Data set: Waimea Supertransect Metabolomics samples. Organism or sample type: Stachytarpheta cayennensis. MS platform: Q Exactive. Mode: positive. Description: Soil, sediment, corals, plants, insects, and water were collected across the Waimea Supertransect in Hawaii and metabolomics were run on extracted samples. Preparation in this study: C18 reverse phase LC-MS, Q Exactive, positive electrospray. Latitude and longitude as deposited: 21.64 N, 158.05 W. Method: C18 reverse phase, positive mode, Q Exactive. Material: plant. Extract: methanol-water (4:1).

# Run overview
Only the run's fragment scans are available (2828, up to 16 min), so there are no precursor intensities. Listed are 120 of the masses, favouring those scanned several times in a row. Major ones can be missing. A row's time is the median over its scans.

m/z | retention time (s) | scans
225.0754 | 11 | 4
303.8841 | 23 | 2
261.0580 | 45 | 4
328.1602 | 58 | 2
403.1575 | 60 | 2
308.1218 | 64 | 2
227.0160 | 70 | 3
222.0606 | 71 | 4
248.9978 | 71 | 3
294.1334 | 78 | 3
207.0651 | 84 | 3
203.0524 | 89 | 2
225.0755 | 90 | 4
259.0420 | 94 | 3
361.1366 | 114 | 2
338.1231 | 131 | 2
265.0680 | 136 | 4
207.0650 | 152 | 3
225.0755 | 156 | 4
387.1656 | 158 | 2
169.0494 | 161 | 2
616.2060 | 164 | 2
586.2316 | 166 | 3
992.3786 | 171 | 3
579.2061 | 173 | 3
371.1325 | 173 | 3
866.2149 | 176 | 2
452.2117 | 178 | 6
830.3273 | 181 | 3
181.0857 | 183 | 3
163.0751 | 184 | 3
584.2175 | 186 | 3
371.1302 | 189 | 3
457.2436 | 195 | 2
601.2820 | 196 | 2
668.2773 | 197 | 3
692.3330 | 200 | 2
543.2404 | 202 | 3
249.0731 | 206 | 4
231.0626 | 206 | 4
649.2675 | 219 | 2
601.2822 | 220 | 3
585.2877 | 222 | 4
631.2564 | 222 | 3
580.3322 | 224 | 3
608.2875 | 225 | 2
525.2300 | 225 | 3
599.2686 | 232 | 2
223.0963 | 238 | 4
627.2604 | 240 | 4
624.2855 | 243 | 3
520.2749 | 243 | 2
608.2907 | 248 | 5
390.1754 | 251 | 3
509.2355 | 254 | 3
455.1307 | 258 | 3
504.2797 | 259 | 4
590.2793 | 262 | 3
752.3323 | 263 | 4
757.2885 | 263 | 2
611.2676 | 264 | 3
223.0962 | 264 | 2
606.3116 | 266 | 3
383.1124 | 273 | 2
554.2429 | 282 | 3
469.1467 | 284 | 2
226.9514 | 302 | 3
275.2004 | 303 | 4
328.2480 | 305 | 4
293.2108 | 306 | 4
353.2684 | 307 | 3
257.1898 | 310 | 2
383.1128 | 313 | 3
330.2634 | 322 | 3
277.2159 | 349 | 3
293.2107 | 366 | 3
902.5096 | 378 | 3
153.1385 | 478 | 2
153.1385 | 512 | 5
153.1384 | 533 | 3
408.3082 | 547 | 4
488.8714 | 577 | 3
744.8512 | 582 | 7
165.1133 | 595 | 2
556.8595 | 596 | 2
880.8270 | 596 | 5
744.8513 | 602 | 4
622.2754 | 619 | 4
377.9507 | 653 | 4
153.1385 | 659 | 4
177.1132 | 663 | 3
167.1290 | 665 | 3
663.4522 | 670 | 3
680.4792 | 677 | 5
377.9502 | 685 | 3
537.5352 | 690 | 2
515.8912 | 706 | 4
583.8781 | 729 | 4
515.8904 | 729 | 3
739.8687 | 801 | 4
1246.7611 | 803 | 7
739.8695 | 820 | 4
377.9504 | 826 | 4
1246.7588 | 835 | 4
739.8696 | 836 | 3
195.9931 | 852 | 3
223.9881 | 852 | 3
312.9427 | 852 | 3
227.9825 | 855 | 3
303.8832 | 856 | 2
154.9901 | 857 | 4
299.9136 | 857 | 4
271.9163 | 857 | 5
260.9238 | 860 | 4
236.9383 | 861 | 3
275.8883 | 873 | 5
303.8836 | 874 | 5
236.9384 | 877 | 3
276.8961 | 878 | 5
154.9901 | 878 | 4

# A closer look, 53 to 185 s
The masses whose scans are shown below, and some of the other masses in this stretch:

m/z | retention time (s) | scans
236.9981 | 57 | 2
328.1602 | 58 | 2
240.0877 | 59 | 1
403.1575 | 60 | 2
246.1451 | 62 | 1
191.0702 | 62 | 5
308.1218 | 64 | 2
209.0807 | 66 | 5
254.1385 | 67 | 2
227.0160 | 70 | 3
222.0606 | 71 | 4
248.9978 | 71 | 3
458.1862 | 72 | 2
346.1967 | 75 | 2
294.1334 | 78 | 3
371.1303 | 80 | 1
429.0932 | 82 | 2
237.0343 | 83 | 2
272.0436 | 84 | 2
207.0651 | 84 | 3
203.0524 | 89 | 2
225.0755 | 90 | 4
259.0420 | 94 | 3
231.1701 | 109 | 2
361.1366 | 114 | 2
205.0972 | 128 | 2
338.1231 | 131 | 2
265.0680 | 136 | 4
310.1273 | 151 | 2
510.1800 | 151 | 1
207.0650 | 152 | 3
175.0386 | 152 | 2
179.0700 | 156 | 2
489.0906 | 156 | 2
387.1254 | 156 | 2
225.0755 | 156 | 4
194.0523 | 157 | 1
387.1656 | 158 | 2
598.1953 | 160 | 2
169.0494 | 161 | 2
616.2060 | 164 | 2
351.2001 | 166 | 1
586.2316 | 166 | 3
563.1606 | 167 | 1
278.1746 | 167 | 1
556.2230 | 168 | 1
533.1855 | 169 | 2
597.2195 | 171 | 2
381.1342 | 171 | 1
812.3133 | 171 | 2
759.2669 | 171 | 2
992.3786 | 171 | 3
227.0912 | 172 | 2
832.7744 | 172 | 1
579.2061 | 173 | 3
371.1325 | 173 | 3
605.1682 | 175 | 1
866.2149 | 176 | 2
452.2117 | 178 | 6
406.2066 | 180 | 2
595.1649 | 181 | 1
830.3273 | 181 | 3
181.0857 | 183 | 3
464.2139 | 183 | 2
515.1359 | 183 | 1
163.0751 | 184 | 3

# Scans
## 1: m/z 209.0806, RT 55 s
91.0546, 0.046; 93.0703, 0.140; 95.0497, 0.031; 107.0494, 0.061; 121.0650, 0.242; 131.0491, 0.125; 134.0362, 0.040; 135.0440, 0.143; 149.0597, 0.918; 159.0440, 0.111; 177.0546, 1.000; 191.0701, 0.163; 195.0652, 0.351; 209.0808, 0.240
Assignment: The ion is C11H13O4+. May be an in-source fragment. (p = 1.00).
Fragment ions: 91.0546: C7H7+ loss of C4H6O4 | 93.0703: C7H9+ loss of C4H4O4 | 107.0494: C7H7O+ loss of C4H6O3 | 121.0650: C8H9O+ loss of C3H4O3 | 131.0491: C9H7O+ loss of C2H6O3 | 135.0440: C8H7O2+ loss of C3H6O2 | 149.0597: C9H9O2+ loss of C2H4O2 | 159.0440: C10H7O2+ | 177.0546: C10H9O3+ loss of CH4O | 191.0701: C11H11O3+ loss of H2O | 195.0652: C10H11O4+ loss of CH2 | 209.0808: precursor

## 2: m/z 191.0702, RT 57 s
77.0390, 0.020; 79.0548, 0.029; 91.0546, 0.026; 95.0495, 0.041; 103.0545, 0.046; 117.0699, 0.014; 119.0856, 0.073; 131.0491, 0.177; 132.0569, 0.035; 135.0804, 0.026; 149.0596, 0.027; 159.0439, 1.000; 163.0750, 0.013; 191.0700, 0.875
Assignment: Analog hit: Sinapyl alcohol | COc1cc(C=CCO)cc(OC)c1O | [M+H-H2O]+ | delta -2.0157 | -H2. That gives C11H11O3+. Treat the relationship as a lead only.
Fragment ions: 77.0390: C6H5+ loss of C5H6O3 | 79.0548: C6H7+ loss of C5H4O3 | 91.0546: C7H7+ loss of C4H4O3 | 95.0495: C6H7O+ loss of C5H4O2 | 103.0545: C8H7+ loss of C3H4O3 | 117.0699: C9H9+ loss of C2H2O3 | 119.0856: C9H11+ loss of C2O3 | 131.0491: C9H7O+ loss of C2H4O2 | 135.0804: C9H11O+ loss of C2O2 | 149.0596: C9H9O2+ loss of C2H2O | 159.0439: C10H7O2+ loss of CH4O | 163.0750: C10H11O2+ loss of CO | 191.0700: precursor

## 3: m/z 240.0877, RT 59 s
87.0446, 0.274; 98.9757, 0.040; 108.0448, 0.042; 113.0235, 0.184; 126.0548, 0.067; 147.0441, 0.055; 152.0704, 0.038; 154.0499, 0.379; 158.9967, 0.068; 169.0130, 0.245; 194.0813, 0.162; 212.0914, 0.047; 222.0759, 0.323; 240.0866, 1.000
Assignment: C11H14NO5+; most likely C11H13NO5 as [M+H]+. No structure assigned. (p = 0.81).
Fragment ions: 87.0446: C4H7O2+ loss of C7H7NO3 | 108.0448: C6H6NO+ loss of C5H8O4 | 113.0235: C5H5O3+ loss of C6H9NO2 | 126.0548: C6H8NO2+ loss of C5H6O3 | 147.0441: C9H7O2+ loss of C2H7NO3 | 152.0704: C8H10NO2+ loss of C3H4O3 | 154.0499: C7H8NO3+ loss of C4H6O2 | 169.0130: C7H5O5+ loss of C4H9N | 194.0813: C10H12NO3+ loss of CH2O2 | 212.0914: C10H14NO4+ loss of CO | 222.0759: C11H12NO4+ loss of H2O | 240.0866: precursor

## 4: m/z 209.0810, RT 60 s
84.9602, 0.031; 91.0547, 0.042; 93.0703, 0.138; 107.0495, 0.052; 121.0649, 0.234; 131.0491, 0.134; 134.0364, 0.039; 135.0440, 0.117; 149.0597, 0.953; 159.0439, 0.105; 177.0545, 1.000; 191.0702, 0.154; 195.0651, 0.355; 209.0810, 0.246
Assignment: The ion is C11H13O4+. May be an in-source fragment. (p = 1.00).
Fragment ions: 91.0547: C7H7+ loss of C4H6O4 | 93.0703: C7H9+ loss of C4H4O4 | 107.0495: C7H7O+ loss of C4H6O3 | 121.0649: C8H9O+ loss of C3H4O3 | 131.0491: C9H7O+ loss of C2H6O3 | 135.0440: C8H7O2+ loss of C3H6O2 | 149.0597: C9H9O2+ loss of C2H4O2 | 159.0439: C10H7O2+ | 177.0545: C10H9O3+ loss of CH4O | 191.0702: C11H11O3+ loss of H2O | 195.0651: C10H11O4+ loss of CH2 | 209.0810: precursor

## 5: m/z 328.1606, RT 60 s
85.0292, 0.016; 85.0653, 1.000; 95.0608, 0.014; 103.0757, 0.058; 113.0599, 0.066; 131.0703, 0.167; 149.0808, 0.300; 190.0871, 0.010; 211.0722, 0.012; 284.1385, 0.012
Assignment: C12H26NO9+; most likely C12H22O9 as [M+NH4]+. No structure assigned. (p = 0.90).
Fragment ions: 85.0653: C5H9O+ | 103.0757: C5H11O2+ | 113.0599: C6H9O2+ | 131.0703: C6H11O3+ loss of C6H15NO6 | 149.0808: C6H13O4+ loss of C6H13NO5

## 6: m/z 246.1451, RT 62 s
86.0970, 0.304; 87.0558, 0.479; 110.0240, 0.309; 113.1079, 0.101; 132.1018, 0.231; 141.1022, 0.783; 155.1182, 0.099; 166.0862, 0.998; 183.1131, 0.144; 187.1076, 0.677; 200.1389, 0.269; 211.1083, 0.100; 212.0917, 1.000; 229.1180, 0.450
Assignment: C10H20N3O4+; most likely C10H19N3O4 as [M+H]+. No structure assigned. (p = 0.98). Class: Carboxylic acids and derivatives.
Fragment ions: 86.0970: C5H12N+ loss of C5H8N2O4 | 87.0558: C3H7N2O+ loss of C7H13NO3 | 110.0240: C5H4NO2+ | 113.1079: C6H13N2+ loss of C4H7NO4 | 132.1018: C6H14NO2+ loss of C4H6N2O2 | 141.1022: C7H13N2O+ loss of C3H7NO3 | 155.1182: C8H15N2O+ loss of C2H5NO3 | 166.0862: C9H12NO2+ | 183.1131: C9H15N2O2+ loss of CH5NO2 | 187.1076: C8H15N2O3+ loss of C2H5NO | 200.1389: C9H18N3O2+ loss of CH2O2 | 211.1083: C10H15N2O3+ loss of H2O + NH3 | 229.1180: C10H17N2O4+ loss of NH3
Ranked candidates for C10H19N3O4 [M+H]+: Asparaginyl-Isoleucine, CCC(C)C(NC(=O)C(N)CC(N)=O)C(=O)O: 0.18 | Asn-Leu, CC(C)CC(NC(=O)C(N)CC(N)=O)C(=O)O: 0.04 | none of these: 0.78

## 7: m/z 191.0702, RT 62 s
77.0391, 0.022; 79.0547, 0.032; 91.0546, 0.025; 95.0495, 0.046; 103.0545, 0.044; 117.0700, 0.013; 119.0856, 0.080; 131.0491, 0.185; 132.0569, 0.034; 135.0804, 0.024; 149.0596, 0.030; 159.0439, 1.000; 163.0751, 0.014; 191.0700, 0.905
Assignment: Level 3: related to the [M+H-H2O]+ ion of Sinapyl alcohol, COc1cc(C=CCO)cc(OC)c1O, with -H2 (-2.0157 Da). That gives C11H11O3+. The formula is firmer than the structure.
Fragment ions: 77.0391: C6H5+ loss of C5H6O3 | 79.0547: C6H7+ loss of C5H4O3 | 91.0546: C7H7+ loss of C4H4O3 | 95.0495: C6H7O+ loss of C5H4O2 | 103.0545: C8H7+ loss of C3H4O3 | 117.0700: C9H9+ loss of C2H2O3 | 119.0856: C9H11+ loss of C2O3 | 131.0491: C9H7O+ loss of C2H4O2 | 135.0804: C9H11O+ loss of C2O2 | 149.0596: C9H9O2+ loss of C2H2O | 159.0439: C10H7O2+ loss of CH4O | 163.0751: C10H11O2+ loss of CO | 191.0700: precursor

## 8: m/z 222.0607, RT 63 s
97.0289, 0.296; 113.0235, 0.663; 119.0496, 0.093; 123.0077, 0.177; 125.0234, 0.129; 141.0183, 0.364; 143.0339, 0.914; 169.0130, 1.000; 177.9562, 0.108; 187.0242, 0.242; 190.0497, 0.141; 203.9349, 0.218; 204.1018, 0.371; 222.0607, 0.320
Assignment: C7H12NO7+; most likely C7H8O7 as [M+NH4]+. No structure assigned. (p = 0.96).
Fragment ions: 97.0289: C5H5O2+ loss of C2H7NO5 | 113.0235: C5H5O3+ loss of C2H7NO4 | 125.0234: C6H5O3+ | 141.0183: C6H5O4+ | 143.0339: C6H7O4+ loss of CH5NO3 | 169.0130: C7H5O5+ loss of 2 H2O + NH3 | 187.0242: C7H7O6+ loss of H2O + NH3 | 222.0607: precursor

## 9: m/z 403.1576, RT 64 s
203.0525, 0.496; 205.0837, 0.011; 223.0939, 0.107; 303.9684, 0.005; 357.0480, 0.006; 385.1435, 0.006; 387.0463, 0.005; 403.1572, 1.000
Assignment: C16H28NaO10+; most likely C16H28O10 as [M+Na]+. No structure assigned. (p = 0.99).
Fragment ions: 203.0525: C6H12NaO6+ | 223.0939: C10H16NaO4+ loss of C6H12O6 | 403.1572: precursor

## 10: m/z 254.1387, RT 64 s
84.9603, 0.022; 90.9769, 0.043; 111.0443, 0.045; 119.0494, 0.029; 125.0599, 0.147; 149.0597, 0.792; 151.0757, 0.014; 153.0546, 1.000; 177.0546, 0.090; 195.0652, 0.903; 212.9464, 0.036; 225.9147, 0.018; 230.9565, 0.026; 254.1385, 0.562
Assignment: The ion is C13H20NO4+. (p = 0.91).
Fragment ions: 111.0443: C6H7O2+ loss of C7H13NO2 | 125.0599: C7H9O2+ loss of C6H11NO2 | 149.0597: C9H9O2+ loss of C4H11NO2 | 153.0546: C8H9O3+ loss of C5H11NO | 177.0546: C10H9O3+ | 195.0652: C10H11O4+ loss of C3H9N | 254.1385: precursor

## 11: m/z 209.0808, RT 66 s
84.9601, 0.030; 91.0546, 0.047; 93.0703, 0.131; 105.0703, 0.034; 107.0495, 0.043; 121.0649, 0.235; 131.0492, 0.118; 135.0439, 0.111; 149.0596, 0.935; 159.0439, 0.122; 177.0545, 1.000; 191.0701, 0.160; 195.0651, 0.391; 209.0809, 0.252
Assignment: The ion is C11H13O4+. May be an in-source fragment. (p = 1.00).
Fragment ions: 91.0546: C7H7+ loss of C4H6O4 | 93.0703: C7H9+ loss of C4H4O4 | 107.0495: C7H7O+ loss of C4H6O3 | 121.0649: C8H9O+ loss of C3H4O3 | 131.0492: C9H7O+ loss of C2H6O3 | 135.0439: C8H7O2+ loss of C3H6O2 | 149.0596: C9H9O2+ loss of C2H4O2 | 159.0439: C10H7O2+ | 177.0545: C10H9O3+ loss of CH4O | 191.0701: C11H11O3+ loss of H2O | 195.0651: C10H11O4+ loss of CH2 | 209.0809: precursor

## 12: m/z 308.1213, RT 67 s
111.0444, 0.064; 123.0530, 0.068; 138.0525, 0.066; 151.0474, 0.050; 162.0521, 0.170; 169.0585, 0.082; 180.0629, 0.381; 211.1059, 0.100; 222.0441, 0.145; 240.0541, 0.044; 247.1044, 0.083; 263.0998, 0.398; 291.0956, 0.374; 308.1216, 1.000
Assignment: C12H19N3NaO5+; most likely C12H19N3O5 as [M+Na]+. No structure assigned. (p = 0.98). Class: Carboxylic acids and derivatives.
Fragment ions: 111.0444: C6H7O2+ loss of C6H12N3NaO3 | 123.0530: C4H8N2NaO+ loss of C8H11NO4 | 138.0525: C5H9NNaO2+ loss of C7H10N2O3 | 151.0474: C5H8N2NaO2+ loss of C7H11NO3 | 169.0585: C5H10N2NaO3+ loss of C7H9NO2 | 180.0629: C7H11NNaO3+ loss of C5H8N2O2 | 211.1059: C8H16N2NaO3+ loss of C4H3NO2 | 263.0998: C11H16N2NaO4+ loss of CH3NO | 291.0956: C12H16N2NaO5+ loss of NH3 | 308.1216: precursor
Ranked candidates for C12H19N3O5 [M+Na]+: CC(=O)N1CCCC1C(=O)NC(CCC(N)=O)C(=O)O (in silico): 0.20 | none of these: 0.80

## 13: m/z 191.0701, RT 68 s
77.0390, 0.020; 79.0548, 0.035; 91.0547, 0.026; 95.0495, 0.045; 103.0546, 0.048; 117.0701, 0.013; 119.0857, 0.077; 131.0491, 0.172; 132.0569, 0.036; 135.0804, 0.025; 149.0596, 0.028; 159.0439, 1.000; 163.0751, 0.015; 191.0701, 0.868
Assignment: Level 3: related to the [M+H-H2O]+ ion of Sinapyl alcohol, COc1cc(C=CCO)cc(OC)c1O, with -H2 (-2.0157 Da). Ion formula C11H11O3+. The formula is firmer than the structure.
Fragment ions: 77.0390: C6H5+ loss of C5H6O3 | 79.0548: C6H7+ loss of C5H4O3 | 91.0547: C7H7+ loss of C4H4O3 | 95.0495: C6H7O+ loss of C5H4O2 | 103.0546: C8H7+ loss of C3H4O3 | 117.0701: C9H9+ loss of C2H2O3 | 119.0857: C9H11+ loss of C2O3 | 131.0491: C9H7O+ loss of C2H4O2 | 135.0804: C9H11O+ loss of C2O2 | 149.0596: C9H9O2+ loss of C2H2O | 159.0439: C10H7O2+ loss of CH4O | 163.0751: C10H11O2+ loss of CO | 191.0701: precursor

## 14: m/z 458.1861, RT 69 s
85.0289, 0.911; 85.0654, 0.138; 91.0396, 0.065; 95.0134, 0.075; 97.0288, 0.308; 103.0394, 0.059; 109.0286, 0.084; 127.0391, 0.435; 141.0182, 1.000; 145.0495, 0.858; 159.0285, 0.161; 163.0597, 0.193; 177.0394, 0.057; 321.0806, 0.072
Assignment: C17H32NO13+; most likely C17H28O13 as [M+NH4]+. No structure assigned. (p = 1.00).
Fragment ions: 85.0289: C4H5O2+ | 85.0654: C5H9O+ | 91.0396: C3H7O3+ | 95.0134: C5H3O2+ | 97.0288: C5H5O2+ | 103.0394: C4H7O3+ | 109.0286: C6H5O2+ | 127.0391: C6H7O3+ | 141.0182: C6H5O4+ | 145.0495: C6H9O4+ | 159.0285: C6H7O5+ | 163.0597: C6H11O5+ | 177.0394: C6H9O6+

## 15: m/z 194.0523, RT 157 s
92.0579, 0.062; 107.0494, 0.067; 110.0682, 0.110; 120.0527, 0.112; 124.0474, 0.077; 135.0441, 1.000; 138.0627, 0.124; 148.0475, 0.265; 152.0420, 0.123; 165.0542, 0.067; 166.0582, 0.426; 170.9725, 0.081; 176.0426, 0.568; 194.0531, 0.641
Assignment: Ion formula probably C10H9O4+. What was isolated is the M+1 isotope of that ion.

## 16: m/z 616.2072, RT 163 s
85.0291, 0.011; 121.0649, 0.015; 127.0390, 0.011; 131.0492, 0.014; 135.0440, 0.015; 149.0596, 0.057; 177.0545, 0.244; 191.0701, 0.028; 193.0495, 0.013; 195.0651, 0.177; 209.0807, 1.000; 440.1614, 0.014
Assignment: The ion is C23H38NO18+. Another ion of the same compound would help confirm this. (p = 0.93).
Fragment ions: 149.0596: C9H9O2+ | 177.0545: C10H9O3+ | 195.0651: C10H11O4+ | 209.0807: C11H13O4+

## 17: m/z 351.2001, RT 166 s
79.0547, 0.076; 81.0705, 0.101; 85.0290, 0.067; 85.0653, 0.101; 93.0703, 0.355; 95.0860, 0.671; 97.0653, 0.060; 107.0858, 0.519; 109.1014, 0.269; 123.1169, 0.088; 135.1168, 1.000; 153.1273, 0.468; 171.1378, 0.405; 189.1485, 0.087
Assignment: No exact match. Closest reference: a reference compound, CC(O)CCC1C(COC2OC(CO)C(O)C(O)C2O)CC(O)CC1(C)C ([M+H]+ 393.2483), shifted by -42.0470 (-C3H6). Likely C16H30O8, observed as [M+H]+. The scaffold is a hypothesis.
Fragment ions: 79.0547: C6H7+ | 81.0705: C6H9+ | 85.0290: C4H5O2+ | 85.0653: C5H9O+ | 93.0703: C7H9+ | 95.0860: C7H11+ | 97.0653: C6H9O+ | 107.0858: C8H11+ | 109.1014: C8H13+ | 123.1169: C9H15+ | 135.1168: C10H15+ | 153.1273: C10H17O+ loss of C6H14O7 | 171.1378: C10H19O2+ loss of C6H12O6 | 189.1485: C10H21O3+ loss of C6H10O5

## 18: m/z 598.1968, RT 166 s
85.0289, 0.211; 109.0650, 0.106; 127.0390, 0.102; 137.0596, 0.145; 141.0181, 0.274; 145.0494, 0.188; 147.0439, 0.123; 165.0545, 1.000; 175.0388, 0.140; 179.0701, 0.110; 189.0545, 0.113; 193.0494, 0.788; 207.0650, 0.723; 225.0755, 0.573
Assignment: The ion is C23H36NO17+. (p = 1.00).
Fragment ions: 85.0289: C4H5O2+ | 109.0650: C7H9O+ | 127.0390: C6H7O3+ | 137.0596: C8H9O2+ | 141.0181: C6H5O4+ | 145.0494: C6H9O4+ | 147.0439: C9H7O2+ | 165.0545: C9H9O3+ | 175.0388: C10H7O3+ | 179.0701: C10H11O3+ | 189.0545: C11H9O3+ | 193.0494: C10H9O4+ | 207.0650: C11H11O4+ | 225.0755: C11H13O5+

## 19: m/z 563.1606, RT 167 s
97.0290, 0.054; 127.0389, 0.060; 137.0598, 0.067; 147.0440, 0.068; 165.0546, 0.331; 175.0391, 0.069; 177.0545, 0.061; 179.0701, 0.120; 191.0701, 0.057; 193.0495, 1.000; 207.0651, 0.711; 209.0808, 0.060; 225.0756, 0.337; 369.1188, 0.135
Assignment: The ion is C23H31O16+. (p = 0.98).
Fragment ions: 97.0290: C5H5O2+ | 127.0389: C6H7O3+ | 137.0598: C8H9O2+ | 147.0440: C9H7O2+ | 165.0546: C9H9O3+ | 175.0391: C10H7O3+ | 177.0545: C10H9O3+ | 179.0701: C10H11O3+ | 191.0701: C11H11O3+ | 193.0495: C10H9O4+ | 207.0651: C11H11O4+ | 209.0808: C11H13O4+ | 225.0756: C11H13O5+ | 369.1188: C17H21O9+ loss of C6H10O7

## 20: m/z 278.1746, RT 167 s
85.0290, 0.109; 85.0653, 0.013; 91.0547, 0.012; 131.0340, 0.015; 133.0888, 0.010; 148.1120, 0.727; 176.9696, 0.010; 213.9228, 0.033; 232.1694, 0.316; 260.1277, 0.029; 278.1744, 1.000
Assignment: The ion is C16H24NO3+. (p = 0.96).
Fragment ions: 85.0290: C4H5O2+ loss of C12H19NO | 148.1120: C10H14N+ loss of C6H10O3 | 232.1694: C15H22NO+ loss of CH2O2 | 278.1744: precursor

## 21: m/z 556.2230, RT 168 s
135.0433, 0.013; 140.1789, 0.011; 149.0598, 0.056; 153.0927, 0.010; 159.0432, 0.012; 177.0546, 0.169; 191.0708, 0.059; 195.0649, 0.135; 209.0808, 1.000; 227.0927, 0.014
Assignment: C22H38NO15+; most likely C22H34O15 as [M+NH4]+. No structure assigned. (p = 0.98). Class: Prenol lipids.
Fragment ions: 149.0598: C9H9O2+ | 177.0546: C10H9O3+ | 191.0708: C11H11O3+ | 195.0649: C10H11O4+ | 209.0808: C11H13O4+

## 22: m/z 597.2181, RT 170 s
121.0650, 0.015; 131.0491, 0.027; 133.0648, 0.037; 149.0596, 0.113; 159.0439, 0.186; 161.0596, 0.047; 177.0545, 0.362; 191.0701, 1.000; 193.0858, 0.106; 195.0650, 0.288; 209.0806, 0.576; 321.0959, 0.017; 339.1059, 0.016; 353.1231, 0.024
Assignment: The ion is C28H37O14+. (p = 0.98). Class: Prenol lipids.
Fragment ions: 149.0596: C9H9O2+ | 159.0439: C10H7O2+ | 161.0596: C10H9O2+ | 177.0545: C10H9O3+ | 191.0701: C11H11O3+ | 193.0858: C11H13O3+ | 195.0650: C10H11O4+ | 209.0806: C11H13O4+

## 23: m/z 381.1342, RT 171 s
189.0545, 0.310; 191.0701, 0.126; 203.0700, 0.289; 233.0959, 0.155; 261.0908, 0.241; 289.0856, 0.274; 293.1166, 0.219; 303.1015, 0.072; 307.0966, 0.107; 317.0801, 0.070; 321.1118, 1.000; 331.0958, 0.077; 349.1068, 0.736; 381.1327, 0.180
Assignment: The ion is C22H21O6+. (p = 0.99).
Fragment ions: 189.0545: C11H9O3+ loss of C11H12O3 | 191.0701: C11H11O3+ loss of C11H10O3 | 203.0700: C12H11O3+ loss of C10H10O3 | 233.0959: C17H13O+ loss of C5H8O5 | 261.0908: C18H13O2+ loss of C4H8O4 | 289.0856: C19H13O3+ loss of C3H8O3 | 293.1166: C19H17O3+ loss of C3H4O3 | 303.1015: C20H15O3+ loss of C2H6O3 | 307.0966: C19H15O4+ loss of C3H6O2 | 317.0801: C20H13O4+ | 321.1118: C20H17O4+ loss of C2H4O2 | 331.0958: C21H15O4+ | 349.1068: C21H17O5+ loss of CH4O | 381.1327: precursor

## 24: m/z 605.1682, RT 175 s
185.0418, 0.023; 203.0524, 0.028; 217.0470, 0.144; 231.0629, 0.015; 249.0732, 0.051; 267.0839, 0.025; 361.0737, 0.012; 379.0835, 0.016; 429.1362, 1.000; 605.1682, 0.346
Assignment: C23H34NaO17+; most likely C23H34O17 as [M+Na]+. No structure assigned. (p = 0.98).
Fragment ions: 217.0470: C10H10NaO4+ | 249.0732: C11H14NaO5+ | 429.1362: C17H26NaO11+ loss of C6H8O6 | 605.1682: precursor

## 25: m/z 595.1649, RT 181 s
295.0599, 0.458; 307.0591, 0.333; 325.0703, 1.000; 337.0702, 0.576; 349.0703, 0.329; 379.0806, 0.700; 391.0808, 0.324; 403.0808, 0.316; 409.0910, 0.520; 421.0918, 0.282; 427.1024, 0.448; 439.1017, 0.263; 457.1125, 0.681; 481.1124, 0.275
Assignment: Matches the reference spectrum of Vicenin 2. Formula C27H30O15, ion [M+H]+, structure O=c1cc(-c2ccc(O)cc2)oc2c(C3OC(CO)C(O)C(O)C3O)c(O)c(C3OC(CO)C(O)C(O)C3O)c(O)c12. The spectrum does not separate it from 5,7-dihydroxy-3-(4-hydroxyphenyl)-6,8-bis[3,4,5-trihydroxy-6-(hydroxymethyl)oxan-2-yl]chromen-4-one (O=c1c(-c2ccc(O)cc2)coc2c(C3OC(CO)C(O)C(O)C3O)c(O)c(C3OC(CO)C(O)C(O)C3O)c(O)c12).
Fragment ions: 295.0599: C17H11O5+ | 325.0703: C18H13O6+ | 337.0702: C19H13O6+ | 427.1024: C22H19O9+ loss of C5H12O6 | 457.1125: C23H21O10+ loss of C4H10O5 | 481.1124: C25H21O10+

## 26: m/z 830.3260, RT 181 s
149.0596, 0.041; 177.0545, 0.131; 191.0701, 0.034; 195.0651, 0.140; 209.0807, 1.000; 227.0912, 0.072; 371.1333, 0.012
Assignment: C34H56NO22+; most likely C17H26O11 as [2M+NH4]+. No structure assigned. Another ion of the same compound would help confirm this. (p = 0.82).
Fragment ions: 149.0596: C9H9O2+ | 177.0545: C10H9O3+ | 195.0651: C10H11O4+ | 209.0807: C11H13O4+ | 227.0912: C11H15O5+

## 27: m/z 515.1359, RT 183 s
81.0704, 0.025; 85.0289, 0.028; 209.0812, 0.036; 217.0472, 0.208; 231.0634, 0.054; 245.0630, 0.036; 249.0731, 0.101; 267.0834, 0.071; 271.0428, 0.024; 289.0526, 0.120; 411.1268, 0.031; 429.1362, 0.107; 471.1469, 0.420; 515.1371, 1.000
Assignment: C20H28NaO14+; most likely C20H28O14 as [M+Na]+. No structure assigned. (p = 0.98).
Fragment ions: 81.0704: C6H9+ | 85.0289: C4H5O2+ | 209.0812: C11H13O4+ | 217.0472: C10H10NaO4+ | 231.0634: C11H12NaO4+ | 245.0630: C8H14NaO7+ | 249.0731: C11H14NaO5+ | 267.0834: C11H16NaO6+ | 271.0428: C9H12NaO8+ | 289.0526: C9H14NaO9+ | 411.1268: C17H24NaO10+ loss of C3H4O4 | 429.1362: C17H26NaO11+ loss of C3H2O3 | 471.1469: C19H28NaO12+ loss of CO2 | 515.1371: precursor
Ranked candidates for C20H28O14 [M+Na]+: COC(=O)C1=COC(OC2OC(COC(=O)CC(=O)O)C(O)C(O)C2O)C2C1C(O)CC2(C)O (in silico): 0.12 | none of these: 0.88

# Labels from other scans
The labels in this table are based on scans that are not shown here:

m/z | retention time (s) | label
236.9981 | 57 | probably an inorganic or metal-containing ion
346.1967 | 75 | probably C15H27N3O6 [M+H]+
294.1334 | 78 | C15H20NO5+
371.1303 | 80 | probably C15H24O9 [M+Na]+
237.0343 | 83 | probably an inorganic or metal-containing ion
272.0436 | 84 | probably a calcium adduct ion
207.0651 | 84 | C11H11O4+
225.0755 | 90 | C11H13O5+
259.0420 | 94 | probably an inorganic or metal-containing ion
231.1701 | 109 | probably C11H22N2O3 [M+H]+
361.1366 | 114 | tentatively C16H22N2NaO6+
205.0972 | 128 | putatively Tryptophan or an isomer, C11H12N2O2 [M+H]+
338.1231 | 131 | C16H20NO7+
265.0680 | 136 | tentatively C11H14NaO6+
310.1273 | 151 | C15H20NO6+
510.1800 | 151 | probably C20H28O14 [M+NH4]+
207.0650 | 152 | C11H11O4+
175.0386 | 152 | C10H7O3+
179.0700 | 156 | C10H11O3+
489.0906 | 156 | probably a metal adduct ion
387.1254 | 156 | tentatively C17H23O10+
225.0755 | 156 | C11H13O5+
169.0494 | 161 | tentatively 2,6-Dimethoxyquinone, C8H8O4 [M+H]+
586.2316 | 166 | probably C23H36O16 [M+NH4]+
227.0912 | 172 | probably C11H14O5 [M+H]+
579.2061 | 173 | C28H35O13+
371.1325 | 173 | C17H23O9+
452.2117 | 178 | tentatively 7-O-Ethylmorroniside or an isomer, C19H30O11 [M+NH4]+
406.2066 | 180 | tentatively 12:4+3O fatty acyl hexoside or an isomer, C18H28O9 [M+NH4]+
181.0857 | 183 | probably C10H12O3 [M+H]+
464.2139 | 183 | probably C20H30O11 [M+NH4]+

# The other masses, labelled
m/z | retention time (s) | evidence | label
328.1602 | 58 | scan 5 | probably C12H22O9 [M+NH4]+
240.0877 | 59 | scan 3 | probably C11H13NO5 [M+H]+
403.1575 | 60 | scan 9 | probably C16H28O10 [M+Na]+
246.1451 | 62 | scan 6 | probably C10H19N3O4 [M+H]+
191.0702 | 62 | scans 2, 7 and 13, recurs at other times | C11H11O3+ (perhaps background, or a peak's tail)
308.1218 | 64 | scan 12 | probably C12H19N3O5 [M+Na]+
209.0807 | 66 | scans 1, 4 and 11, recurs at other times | C11H13O4+ (perhaps background, or a peak's tail)
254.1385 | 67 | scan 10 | C13H20NO4+
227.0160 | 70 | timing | probably [M+Na]+ of the molecule that gives 222.0606 (C7H8O7)
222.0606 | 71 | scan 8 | probably C7H8O7 [M+NH4]+
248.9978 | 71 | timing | probably [M+2Na-H]+ of the molecule that gives 222.0606 (C7H8O7)
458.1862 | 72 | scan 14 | probably C17H28O13 [M+NH4]+
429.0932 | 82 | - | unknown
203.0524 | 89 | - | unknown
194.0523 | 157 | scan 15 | perhaps an isotope peak of C10H9O4+
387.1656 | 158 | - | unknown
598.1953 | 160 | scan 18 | C23H36NO17+
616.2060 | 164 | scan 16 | probably C23H38NO18+
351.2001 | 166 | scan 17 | probably C16H30O8 [M+H]+
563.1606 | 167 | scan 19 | C23H31O16+
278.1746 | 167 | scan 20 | C16H24NO3+
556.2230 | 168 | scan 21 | probably C22H34O15 [M+NH4]+
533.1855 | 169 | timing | probably [M+H-2H2O]+ of the molecule that gives 586.2316 (C23H36O16)
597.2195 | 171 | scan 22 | C28H37O14+
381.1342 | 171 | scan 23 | C22H21O6+
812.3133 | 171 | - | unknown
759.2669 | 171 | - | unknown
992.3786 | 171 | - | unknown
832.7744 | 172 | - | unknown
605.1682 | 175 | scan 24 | probably C23H34O17 [M+Na]+
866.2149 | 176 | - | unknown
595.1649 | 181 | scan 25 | putatively Vicenin 2 or an isomer, C27H30O15 [M+H]+
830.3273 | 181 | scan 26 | probably C17H26O11 [2M+NH4]+
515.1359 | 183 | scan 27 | probably C20H28O14 [M+Na]+
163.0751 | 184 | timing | probably [M+H-H2O]+ of the molecule that gives 181.0857 (C10H12O3)

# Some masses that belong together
- At 71 s, 3 masses probably come from one molecule, C7H8O7: 222.0606 [M+NH4]+, 227.0160 [M+Na]+ and 248.9978 [M+2Na-H]+.
- At 166 s, 2 masses probably come from one molecule, C23H36O16: 586.2316 [M+NH4]+ and 533.1855 [M+H-2H2O]+.
- At 183 s, 2 masses probably come from one molecule, C10H12O3: 181.0857 [M+H]+ and 163.0751 [M+H-H2O]+.